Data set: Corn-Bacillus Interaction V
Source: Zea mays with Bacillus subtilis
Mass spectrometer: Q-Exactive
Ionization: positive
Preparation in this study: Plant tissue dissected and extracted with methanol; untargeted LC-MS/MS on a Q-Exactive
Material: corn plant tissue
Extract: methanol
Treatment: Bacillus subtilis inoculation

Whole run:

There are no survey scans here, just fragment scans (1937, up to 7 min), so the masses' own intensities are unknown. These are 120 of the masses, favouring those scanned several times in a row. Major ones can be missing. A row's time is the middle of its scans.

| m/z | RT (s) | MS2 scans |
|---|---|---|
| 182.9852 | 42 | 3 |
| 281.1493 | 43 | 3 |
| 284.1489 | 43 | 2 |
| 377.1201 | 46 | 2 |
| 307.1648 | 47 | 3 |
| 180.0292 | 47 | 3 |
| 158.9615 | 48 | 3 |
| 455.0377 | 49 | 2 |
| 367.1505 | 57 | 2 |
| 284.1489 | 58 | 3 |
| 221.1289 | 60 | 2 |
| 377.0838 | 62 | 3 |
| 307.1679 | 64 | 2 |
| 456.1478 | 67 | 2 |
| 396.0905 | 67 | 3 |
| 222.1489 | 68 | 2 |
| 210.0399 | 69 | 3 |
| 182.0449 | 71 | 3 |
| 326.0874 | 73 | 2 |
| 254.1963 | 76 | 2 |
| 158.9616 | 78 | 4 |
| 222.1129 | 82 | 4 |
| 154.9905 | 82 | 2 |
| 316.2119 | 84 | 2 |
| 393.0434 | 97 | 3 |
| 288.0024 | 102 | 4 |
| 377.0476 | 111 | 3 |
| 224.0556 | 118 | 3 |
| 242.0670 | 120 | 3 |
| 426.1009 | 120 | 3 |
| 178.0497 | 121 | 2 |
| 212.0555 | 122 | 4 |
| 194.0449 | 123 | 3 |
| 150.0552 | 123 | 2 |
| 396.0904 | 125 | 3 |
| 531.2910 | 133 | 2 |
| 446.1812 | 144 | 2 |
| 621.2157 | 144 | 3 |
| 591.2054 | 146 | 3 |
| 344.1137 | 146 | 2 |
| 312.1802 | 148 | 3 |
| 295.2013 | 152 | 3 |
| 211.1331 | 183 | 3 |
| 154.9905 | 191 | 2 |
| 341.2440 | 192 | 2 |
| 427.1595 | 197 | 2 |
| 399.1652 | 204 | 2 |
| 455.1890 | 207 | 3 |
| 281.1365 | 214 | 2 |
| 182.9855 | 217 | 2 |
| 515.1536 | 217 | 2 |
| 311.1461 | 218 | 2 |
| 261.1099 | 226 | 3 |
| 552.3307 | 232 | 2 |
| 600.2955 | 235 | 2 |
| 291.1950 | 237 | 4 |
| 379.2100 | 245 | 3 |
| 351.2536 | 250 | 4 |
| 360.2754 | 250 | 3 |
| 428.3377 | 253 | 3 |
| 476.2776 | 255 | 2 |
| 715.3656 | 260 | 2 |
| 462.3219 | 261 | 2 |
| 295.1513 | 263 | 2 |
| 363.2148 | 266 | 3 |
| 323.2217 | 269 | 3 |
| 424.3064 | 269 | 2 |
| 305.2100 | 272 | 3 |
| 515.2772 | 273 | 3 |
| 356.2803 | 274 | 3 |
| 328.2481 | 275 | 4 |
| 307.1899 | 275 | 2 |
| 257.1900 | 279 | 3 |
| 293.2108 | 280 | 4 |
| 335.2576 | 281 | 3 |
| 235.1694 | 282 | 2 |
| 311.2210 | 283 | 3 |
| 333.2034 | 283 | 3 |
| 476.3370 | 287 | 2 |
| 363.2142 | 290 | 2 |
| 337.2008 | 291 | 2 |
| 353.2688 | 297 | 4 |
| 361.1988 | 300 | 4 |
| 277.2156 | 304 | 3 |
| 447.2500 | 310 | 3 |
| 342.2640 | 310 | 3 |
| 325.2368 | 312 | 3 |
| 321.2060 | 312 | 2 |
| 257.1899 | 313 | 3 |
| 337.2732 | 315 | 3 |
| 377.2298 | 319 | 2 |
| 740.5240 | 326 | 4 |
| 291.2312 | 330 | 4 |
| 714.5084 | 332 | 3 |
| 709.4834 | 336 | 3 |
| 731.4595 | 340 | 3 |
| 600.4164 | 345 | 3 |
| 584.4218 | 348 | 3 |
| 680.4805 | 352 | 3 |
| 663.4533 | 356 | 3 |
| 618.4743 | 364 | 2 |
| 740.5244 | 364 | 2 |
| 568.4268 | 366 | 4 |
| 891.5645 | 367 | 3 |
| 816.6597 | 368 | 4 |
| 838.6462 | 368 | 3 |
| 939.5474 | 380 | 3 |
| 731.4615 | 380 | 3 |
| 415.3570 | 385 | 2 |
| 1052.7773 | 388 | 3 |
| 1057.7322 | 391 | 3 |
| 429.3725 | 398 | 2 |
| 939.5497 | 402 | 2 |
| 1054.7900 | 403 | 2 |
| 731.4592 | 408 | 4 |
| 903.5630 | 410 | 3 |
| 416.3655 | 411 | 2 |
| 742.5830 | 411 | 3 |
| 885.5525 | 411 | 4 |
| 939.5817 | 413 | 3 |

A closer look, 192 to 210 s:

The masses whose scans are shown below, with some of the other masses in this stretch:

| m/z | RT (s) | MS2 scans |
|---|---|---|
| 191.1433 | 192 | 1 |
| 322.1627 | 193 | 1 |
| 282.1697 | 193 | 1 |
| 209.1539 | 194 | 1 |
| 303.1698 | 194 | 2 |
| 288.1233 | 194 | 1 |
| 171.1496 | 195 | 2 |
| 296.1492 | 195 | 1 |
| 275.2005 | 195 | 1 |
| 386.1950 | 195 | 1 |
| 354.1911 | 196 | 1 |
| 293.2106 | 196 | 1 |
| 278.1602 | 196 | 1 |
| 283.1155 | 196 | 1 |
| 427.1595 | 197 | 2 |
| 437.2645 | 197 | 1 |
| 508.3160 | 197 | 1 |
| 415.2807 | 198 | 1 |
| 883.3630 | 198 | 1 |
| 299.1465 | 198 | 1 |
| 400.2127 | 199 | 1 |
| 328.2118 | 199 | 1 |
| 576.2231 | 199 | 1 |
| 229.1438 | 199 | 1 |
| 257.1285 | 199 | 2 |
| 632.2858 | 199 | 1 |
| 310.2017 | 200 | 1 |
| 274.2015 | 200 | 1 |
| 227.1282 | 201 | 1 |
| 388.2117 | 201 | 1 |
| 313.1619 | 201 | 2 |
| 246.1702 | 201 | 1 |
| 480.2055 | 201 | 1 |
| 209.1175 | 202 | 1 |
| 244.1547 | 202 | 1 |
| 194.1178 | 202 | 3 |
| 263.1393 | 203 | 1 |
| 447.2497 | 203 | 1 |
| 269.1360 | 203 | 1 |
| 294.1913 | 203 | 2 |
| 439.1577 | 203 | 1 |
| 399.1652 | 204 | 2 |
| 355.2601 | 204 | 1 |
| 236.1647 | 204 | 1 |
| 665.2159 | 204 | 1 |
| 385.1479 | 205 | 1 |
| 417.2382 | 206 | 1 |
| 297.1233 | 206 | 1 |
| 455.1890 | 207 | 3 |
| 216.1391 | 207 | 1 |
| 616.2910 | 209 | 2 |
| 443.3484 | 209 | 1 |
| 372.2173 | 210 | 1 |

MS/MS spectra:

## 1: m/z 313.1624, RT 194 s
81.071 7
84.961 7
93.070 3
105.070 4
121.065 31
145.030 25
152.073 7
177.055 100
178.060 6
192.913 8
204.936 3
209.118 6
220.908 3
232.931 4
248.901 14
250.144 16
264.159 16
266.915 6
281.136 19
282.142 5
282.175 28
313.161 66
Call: Best ion formula, uncertain: C14H26NaO6+. Some main peaks are unassigned, so the spectrum may be mixed.

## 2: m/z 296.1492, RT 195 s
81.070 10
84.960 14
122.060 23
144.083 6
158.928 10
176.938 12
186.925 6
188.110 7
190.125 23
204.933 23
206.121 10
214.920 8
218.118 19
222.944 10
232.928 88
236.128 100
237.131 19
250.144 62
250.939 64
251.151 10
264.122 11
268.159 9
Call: C15H22NO5+; most likely C15H21NO5 as [M+H]+. No structure assigned. Some main peaks are unassigned, so the spectrum may be mixed.

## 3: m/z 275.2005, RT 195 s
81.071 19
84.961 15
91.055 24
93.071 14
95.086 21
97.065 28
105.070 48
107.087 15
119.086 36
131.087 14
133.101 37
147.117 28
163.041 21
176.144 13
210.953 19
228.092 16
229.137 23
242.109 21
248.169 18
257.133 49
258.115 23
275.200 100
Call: The ion is C18H27O2+.

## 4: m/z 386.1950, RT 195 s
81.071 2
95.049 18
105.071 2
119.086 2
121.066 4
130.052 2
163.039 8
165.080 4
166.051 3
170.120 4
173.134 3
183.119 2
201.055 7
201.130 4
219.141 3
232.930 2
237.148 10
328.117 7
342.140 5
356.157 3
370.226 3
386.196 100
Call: By mass alone: 121.066 C8H9O+, 119.086 C9H11+, 105.071 C8H9+, 81.071 C6H9+.

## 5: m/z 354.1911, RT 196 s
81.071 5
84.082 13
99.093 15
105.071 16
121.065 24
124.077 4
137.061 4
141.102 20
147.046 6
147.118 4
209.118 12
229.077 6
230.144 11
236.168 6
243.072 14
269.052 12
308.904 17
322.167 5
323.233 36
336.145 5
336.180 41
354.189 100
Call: Best ion formula, uncertain: C18H28NO6+. Another ion of the same compound would help confirm this. Estimated probability 0.65.
Peak assignments: 354.189 precursor | 336.180 C18H26NO5+ (loss of H2O) | 322.167 C17H24NO5+ (loss of CH4O) | 243.072 C10H13NO6+• | 209.118 C12H17O3+ (loss of C6H11NO3) | 137.061 C8H9O2+ | 124.077 C7H10NO+ | 121.065 C8H9O+ | 105.071 C8H9+ | 84.082 C5H10N+ | 81.071 C6H9+

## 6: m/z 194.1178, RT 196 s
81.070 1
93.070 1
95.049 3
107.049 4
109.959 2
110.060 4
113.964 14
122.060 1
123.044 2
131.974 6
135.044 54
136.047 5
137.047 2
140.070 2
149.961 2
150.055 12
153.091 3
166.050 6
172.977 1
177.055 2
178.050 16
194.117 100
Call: C11H16NO2+; most likely C11H15NO2 as [M+H]+. No structure assigned. Estimated probability 0.73.
Peak assignments: 194.117 precursor | 153.091 C9H13O2+ (loss of C2H3N) | 150.055 C8H8NO2+ (loss of C3H8) | 135.044 C8H7O2+ (loss of C3H9N) | 110.060 C6H8NO+ (loss of C5H8O) | 107.049 C7H7O+ (loss of C4H9NO) | 95.049 C6H7O+ (loss of C5H9NO)

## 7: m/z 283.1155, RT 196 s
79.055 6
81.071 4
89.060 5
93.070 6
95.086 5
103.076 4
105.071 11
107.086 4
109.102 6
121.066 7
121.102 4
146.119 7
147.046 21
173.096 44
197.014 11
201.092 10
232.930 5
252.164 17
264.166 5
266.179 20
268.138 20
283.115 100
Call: Best ion formula, uncertain: C12H20NaO6+. Another ion of the same compound would help confirm this. Some main peaks are unassigned, so the spectrum may be mixed.

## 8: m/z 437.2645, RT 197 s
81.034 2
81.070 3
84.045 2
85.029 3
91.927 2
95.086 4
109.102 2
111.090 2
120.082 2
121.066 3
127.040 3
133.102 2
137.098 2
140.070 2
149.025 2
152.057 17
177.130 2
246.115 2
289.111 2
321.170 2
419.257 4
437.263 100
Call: By mass alone: 133.102 C10H13+, 120.082 C8H10N+, 109.102 C8H13+, 95.086 C7H11+, 85.029 C4H5O2+, 84.045 C4H6NO+, 81.070 C6H9+, 81.034 C5H5O+.

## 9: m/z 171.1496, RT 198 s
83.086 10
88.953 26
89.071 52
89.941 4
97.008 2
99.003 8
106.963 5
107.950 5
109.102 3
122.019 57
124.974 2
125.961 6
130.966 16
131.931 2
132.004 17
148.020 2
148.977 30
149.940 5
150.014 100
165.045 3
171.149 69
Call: Best ion formula, uncertain: C9H19N2O+. The call may need more than this one scan. Some main peaks are unassigned, so the spectrum may be mixed.

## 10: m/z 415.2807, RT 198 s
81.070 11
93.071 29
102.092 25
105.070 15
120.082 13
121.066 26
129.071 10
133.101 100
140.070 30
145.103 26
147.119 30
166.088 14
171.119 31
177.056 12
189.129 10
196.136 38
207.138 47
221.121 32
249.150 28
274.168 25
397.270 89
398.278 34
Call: Mass differences fit H2O to 397.270. By mass alone: 133.101 C10H13+, 129.071 C10H9+, 120.082 C8H10N+, 105.070 C8H9+, 102.092 C5H12NO+, 93.071 C7H9+, 81.070 C6H9+.

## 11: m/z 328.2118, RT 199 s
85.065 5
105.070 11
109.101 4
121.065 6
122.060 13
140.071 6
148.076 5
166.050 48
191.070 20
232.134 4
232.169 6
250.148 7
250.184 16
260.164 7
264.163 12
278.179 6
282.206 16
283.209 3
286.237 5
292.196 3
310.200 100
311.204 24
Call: The ion is C17H30NO5+. Estimated probability 0.99.
Peak assignments: 310.200 C17H28NO4+ (loss of H2O) | 282.206 C16H28NO3+ (loss of CH2O2) | 260.164 C16H22NO2+ | 232.169 C15H22NO+ | 166.050 C8H8NO3+ | 148.076 C9H10NO+ | 140.071 C7H10NO2+ (loss of C10H20O3) | 122.060 C7H8NO+ | 121.065 C8H9O+ | 105.070 C8H9+ | 85.065 C5H9O+

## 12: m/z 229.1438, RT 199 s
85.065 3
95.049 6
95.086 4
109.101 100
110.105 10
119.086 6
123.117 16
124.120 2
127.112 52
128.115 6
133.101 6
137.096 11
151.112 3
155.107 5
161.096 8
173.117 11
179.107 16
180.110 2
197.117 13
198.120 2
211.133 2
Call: C12H21O4+; most likely C12H20O4 as [M+H]+. No structure assigned. Estimated probability 0.98. Likely class: Keto acids and derivatives.
Peak assignments: 197.117 C11H17O3+ (loss of CH4O) | 179.107 C11H15O2+ | 173.117 C9H17O3+ (loss of C3H4O) | 161.096 C11H13O+ | 155.107 C9H15O2+ (loss of C3H6O2) | 137.096 C9H13O+ (loss of C3H8O3) | 133.101 C10H13+ | 127.112 C8H15O+ (loss of C4H6O3) | 123.117 C9H15+ (loss of C3H6O4) | 119.086 C9H11+ | 109.101 C8H13+ (loss of C4H8O4) | 95.049 C6H7O+ (loss of C6H14O3)

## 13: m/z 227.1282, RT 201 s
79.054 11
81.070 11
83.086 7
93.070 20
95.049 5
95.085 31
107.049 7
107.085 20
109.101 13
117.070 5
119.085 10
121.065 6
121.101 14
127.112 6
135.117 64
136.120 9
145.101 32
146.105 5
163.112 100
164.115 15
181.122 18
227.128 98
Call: The ion is C12H19O4+. Estimated probability 1.00.
Peak assignments: 227.128 precursor | 181.122 C11H17O2+ (loss of CH2O2) | 163.112 C11H15O+ (loss of CH2O2 + H2O) | 145.101 C11H13+ | 135.117 C10H15+ (loss of C2H4O4) | 127.112 C8H15O+ (loss of C4H4O3) | 121.101 C9H13+ (loss of C3H6O4) | 121.065 C8H9O+ (loss of C4H10O3) | 119.085 C9H11+ (loss of C3H8O4) | 117.070 C9H9+ | 109.101 C8H13+ (loss of C4H6O4) | 107.085 C8H11+ (loss of C4H8O4) | 107.049 C7H7O+ (loss of C5H12O3) | 95.085 C7H11+ (loss of C5H8O4) | 95.049 C6H7O+ (loss of C6H12O3) | 93.070 C7H9+ (loss of C5H10O4) | 83.086 C6H11+ (loss of C6H8O4) | 81.070 C6H9+ (loss of C6H10O4) | 79.054 C6H7+ (loss of C6H12O4)

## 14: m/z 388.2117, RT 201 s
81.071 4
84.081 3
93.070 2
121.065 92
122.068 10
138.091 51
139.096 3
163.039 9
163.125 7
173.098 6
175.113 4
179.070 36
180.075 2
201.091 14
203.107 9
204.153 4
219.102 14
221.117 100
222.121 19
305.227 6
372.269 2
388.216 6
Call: Best ion formula, uncertain: C22H30NO5+. Estimated probability 0.64.
Peak assignments: 388.216 precursor | 221.117 C13H17O3+ (loss of C9H13NO2) | 219.102 C13H15O3+ (loss of C9H15NO2) | 203.107 C13H15O2+ (loss of C9H15NO3) | 201.091 C13H13O2+ (loss of C9H17NO3) | 179.070 C10H11O3+ | 163.039 C9H7O3+ | 138.091 C8H12NO+ | 121.065 C8H9O+ | 81.071 C6H9+

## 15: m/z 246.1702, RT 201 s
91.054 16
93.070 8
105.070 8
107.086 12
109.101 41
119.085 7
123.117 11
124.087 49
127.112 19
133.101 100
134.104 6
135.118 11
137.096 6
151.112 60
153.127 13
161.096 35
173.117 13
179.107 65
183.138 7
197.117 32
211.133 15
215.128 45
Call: Appears at about the same time as scan 12, and together they fit one molecule, C12H20O4, as [M+H]+ there and [M+NH4]+ here. That would make the ion C12H24NO4+.
Candidates for C12H20O4 [M+NH4]+, with the chance of each: 0.06 COC(=O)CCCCCCC1CCC(=O)O1 (in silico) | 0.94 something else
Peak assignments: 215.128 C11H19O4+ (loss of CH5N) | 211.133 C12H19O3+ (loss of H2O + NH3) | 197.117 C11H17O3+ | 183.138 C11H19O2+ (loss of CH5NO2) | 179.107 C11H15O2+ | 173.117 C9H17O3+ (loss of C3H7NO) | 161.096 C11H13O+ | 153.127 C10H17O+ (loss of C2H7NO3) | 151.112 C10H15O+ | 137.096 C9H13O+ | 133.101 C10H13+ | 127.112 C8H15O+ (loss of C4H9NO3) | 123.117 C9H15+ (loss of C3H9NO4) | 119.085 C9H11+ | 109.101 C8H13+ (loss of C4H11NO4) | 107.086 C8H11+ | 105.070 C8H9+ | 93.070 C7H9+ | 91.054 C7H7+

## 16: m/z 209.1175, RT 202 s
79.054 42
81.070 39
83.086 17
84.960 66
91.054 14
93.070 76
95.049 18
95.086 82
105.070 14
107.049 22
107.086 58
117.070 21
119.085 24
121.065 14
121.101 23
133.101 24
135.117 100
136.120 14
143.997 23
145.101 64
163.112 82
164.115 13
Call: The ion is C12H17O3+. Estimated probability 1.00.
Peak assignments: 163.112 C11H15O+ (loss of CH2O2) | 145.101 C11H13+ (loss of CH2O2 + H2O) | 135.117 C10H15+ (loss of C2H2O3) | 133.101 C10H13+ (loss of C2H4O3) | 121.101 C9H13+ (loss of C3H4O3) | 121.065 C8H9O+ (loss of C4H8O2) | 119.085 C9H11+ (loss of C3H6O3) | 117.070 C9H9+ (loss of C3H8O3) | 107.086 C8H11+ (loss of C4H6O3) | 107.049 C7H7O+ (loss of C5H10O2) | 105.070 C8H9+ (loss of C4H8O3) | 95.086 C7H11+ (loss of C5H6O3) | 95.049 C6H7O+ (loss of C6H10O2) | 93.070 C7H9+ (loss of C5H8O3) | 91.054 C7H7+ (loss of C5H10O3) | 83.086 C6H11+ (loss of C6H6O3) | 81.070 C6H9+ (loss of C6H8O3) | 79.054 C6H7+ (loss of C6H10O3)

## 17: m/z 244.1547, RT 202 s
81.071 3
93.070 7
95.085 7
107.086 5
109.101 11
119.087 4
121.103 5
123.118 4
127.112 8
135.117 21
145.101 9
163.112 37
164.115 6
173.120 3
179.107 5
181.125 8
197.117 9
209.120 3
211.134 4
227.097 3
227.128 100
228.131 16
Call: C12H22NO4+; most likely C12H18O4 as [M+NH4]+. No structure assigned. Estimated probability 0.95.
Peak assignments: 227.128 C12H19O4+ (loss of NH3) | 197.117 C11H17O3+ (loss of CH5NO) | 179.107 C11H15O2+ | 163.112 C11H15O+ | 145.101 C11H13+ | 135.117 C10H15+ (loss of C2H7NO4) | 127.112 C8H15O+ (loss of C4H7NO3) | 109.101 C8H13+ (loss of C4H9NO4) | 107.086 C8H11+ (loss of C4H11NO4) | 95.085 C7H11+ (loss of C5H11NO4) | 93.070 C7H9+ (loss of C5H13NO4)

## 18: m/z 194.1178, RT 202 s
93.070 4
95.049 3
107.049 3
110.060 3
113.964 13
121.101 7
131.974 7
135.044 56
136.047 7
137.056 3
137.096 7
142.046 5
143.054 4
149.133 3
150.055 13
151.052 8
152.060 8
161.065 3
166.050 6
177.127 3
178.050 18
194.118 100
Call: C11H16NO2+; most likely C11H15NO2 as [M+H]+. No structure assigned. Estimated probability 0.70.
Peak assignments: 194.118 precursor | 150.055 C8H8NO2+ (loss of C3H8) | 137.096 C9H13O+ (loss of C2H3NO) | 135.044 C8H7O2+ (loss of C3H9N) | 121.101 C9H13+ (loss of C2H3NO2) | 110.060 C6H8NO+ (loss of C5H8O) | 107.049 C7H7O+ (loss of C4H9NO) | 95.049 C6H7O+ (loss of C5H9NO) | 93.070 C7H9+ (loss of C4H7NO2)

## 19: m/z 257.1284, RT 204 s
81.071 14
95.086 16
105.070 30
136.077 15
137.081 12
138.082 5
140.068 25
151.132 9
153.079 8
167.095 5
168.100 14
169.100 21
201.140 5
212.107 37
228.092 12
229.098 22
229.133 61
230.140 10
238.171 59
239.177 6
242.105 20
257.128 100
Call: The ion is C15H17N2O2+. Estimated probability 0.98.
Peak assignments: 257.128 precursor | 242.105 C14H14N2O2+• | 229.133 C14H17N2O+ (loss of CO) | 229.098 C13H13N2O2+ (loss of C2H4) | 212.107 C14H14NO+ (loss of CH3NO) | 153.079 C8H11NO2+• | 105.070 C8H9+ (loss of C7H8N2O2) | 95.086 C7H11+ (loss of C8H6N2O2) | 81.071 C6H9+ (loss of C9H8N2O2)

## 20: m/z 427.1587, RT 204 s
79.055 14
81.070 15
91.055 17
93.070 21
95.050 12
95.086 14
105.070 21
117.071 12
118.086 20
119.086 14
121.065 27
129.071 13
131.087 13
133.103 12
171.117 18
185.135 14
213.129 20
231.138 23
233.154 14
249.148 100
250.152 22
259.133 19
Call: By mass alone: 171.117 C13H15+, 119.086 C9H11+, 118.086 C5H12NO2+, 117.071 C9H9+, 105.070 C8H9+, 95.086 C7H11+, 95.050 C6H7O+, 93.070 C7H9+, 91.055 C7H7+, 81.070 C6H9+, 79.055 C6H7+.

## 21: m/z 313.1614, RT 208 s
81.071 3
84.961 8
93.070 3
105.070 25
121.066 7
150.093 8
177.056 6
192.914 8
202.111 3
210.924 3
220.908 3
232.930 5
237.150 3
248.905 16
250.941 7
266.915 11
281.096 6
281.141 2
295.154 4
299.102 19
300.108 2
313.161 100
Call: Best ion formula, uncertain: C14H26NaO6+. This scan alone may not settle the call.

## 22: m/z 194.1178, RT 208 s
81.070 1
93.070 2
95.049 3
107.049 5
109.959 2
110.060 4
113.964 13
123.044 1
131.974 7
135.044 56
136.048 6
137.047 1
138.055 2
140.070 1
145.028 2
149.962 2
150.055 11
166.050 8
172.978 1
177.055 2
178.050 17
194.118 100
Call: C11H16NO2+; most likely C11H15NO2 as [M+H]+. No structure assigned. Estimated probability 0.73.
Peak assignments: 194.118 precursor | 150.055 C8H8NO2+ (loss of C3H8) | 135.044 C8H7O2+ (loss of C3H9N) | 110.060 C6H8NO+ (loss of C5H8O) | 107.049 C7H7O+ (loss of C4H9NO) | 95.049 C6H7O+ (loss of C5H9NO)

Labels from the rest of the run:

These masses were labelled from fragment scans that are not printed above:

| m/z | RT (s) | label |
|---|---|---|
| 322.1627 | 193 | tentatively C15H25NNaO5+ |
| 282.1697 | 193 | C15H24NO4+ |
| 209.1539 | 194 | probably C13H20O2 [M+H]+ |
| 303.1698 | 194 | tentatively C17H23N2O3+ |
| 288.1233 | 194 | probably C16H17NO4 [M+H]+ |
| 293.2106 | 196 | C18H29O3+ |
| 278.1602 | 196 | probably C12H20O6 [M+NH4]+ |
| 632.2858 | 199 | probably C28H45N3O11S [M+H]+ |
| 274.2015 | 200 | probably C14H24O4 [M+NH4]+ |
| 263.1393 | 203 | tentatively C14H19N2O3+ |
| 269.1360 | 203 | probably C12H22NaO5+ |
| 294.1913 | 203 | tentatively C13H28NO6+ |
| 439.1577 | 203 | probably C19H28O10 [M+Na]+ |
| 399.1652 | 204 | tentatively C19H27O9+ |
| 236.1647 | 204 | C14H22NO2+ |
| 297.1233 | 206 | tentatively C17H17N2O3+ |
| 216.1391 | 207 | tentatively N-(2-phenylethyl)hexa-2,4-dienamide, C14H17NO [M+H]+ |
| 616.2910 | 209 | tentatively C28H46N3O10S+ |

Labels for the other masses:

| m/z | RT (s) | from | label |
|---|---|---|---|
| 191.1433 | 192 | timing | probably [M+H-H2O]+ of the molecule that gives 209.1539 (C13H20O2) |
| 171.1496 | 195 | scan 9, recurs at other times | tentatively C9H19N2O+ (the spectrum may be mixed) (perhaps background, or a peak's tail) |
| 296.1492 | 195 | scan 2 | probably C15H21NO5 [M+H]+ (the spectrum may be mixed) |
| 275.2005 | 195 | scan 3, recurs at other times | probably C18H27O2+ (perhaps background, or a peak's tail) |
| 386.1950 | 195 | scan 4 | not assigned |
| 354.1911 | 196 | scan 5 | tentatively C18H28NO6+ |
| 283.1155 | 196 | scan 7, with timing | probably [M+Na]+ of the molecule that gives 278.1602 (C12H20O6) |
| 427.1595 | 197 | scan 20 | not assigned |
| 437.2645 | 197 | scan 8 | not assigned |
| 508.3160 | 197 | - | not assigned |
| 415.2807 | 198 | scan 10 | not assigned |
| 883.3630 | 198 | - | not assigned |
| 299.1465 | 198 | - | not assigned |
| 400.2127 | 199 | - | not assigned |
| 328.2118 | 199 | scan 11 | C17H30NO5+ |
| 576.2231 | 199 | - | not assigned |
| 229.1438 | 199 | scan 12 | probably C12H20O4 [M+H]+ |
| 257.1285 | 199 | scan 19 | C15H17N2O2+ |
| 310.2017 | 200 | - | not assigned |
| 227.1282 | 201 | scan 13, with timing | probably [M+H]+ of the molecule that gives 244.1547 (C12H18O4) |
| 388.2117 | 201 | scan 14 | tentatively C22H30NO5+ |
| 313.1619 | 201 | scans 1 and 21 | tentatively C14H26NaO6+ (the spectrum may be mixed) |
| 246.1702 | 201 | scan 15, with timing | probably [M+NH4]+ of the molecule that gives 229.1438 (C12H20O4) |
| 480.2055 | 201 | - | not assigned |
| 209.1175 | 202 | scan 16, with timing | probably [M+H-H2O]+ of the molecule that gives 244.1547 (C12H18O4) |
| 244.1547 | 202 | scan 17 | probably C12H18O4 [M+NH4]+ |
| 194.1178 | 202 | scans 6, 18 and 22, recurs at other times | probably C11H15NO2 [M+H]+ (perhaps background, or a peak's tail) |
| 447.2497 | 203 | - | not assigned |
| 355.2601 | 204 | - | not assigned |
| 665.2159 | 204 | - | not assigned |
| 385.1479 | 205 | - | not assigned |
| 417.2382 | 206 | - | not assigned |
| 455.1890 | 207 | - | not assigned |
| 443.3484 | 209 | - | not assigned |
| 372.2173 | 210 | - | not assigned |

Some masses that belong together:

- At 194 s, 2 masses probably come from one molecule, C13H20O2: 209.1539 [M+H]+ and 191.1433 [M+H-H2O]+.
- At 196 s, 2 masses probably come from one molecule, C12H20O6: 278.1602 [M+NH4]+ and 283.1155 [M+Na]+.
- At 199 s, 2 masses probably come from one molecule, C12H20O4: 229.1438 [M+H]+ and 246.1702 [M+NH4]+.
- At 202 s, 3 masses probably come from one molecule, C12H18O4: 244.1547 [M+NH4]+, 227.1282 [M+H]+ and 209.1175 [M+H-H2O]+.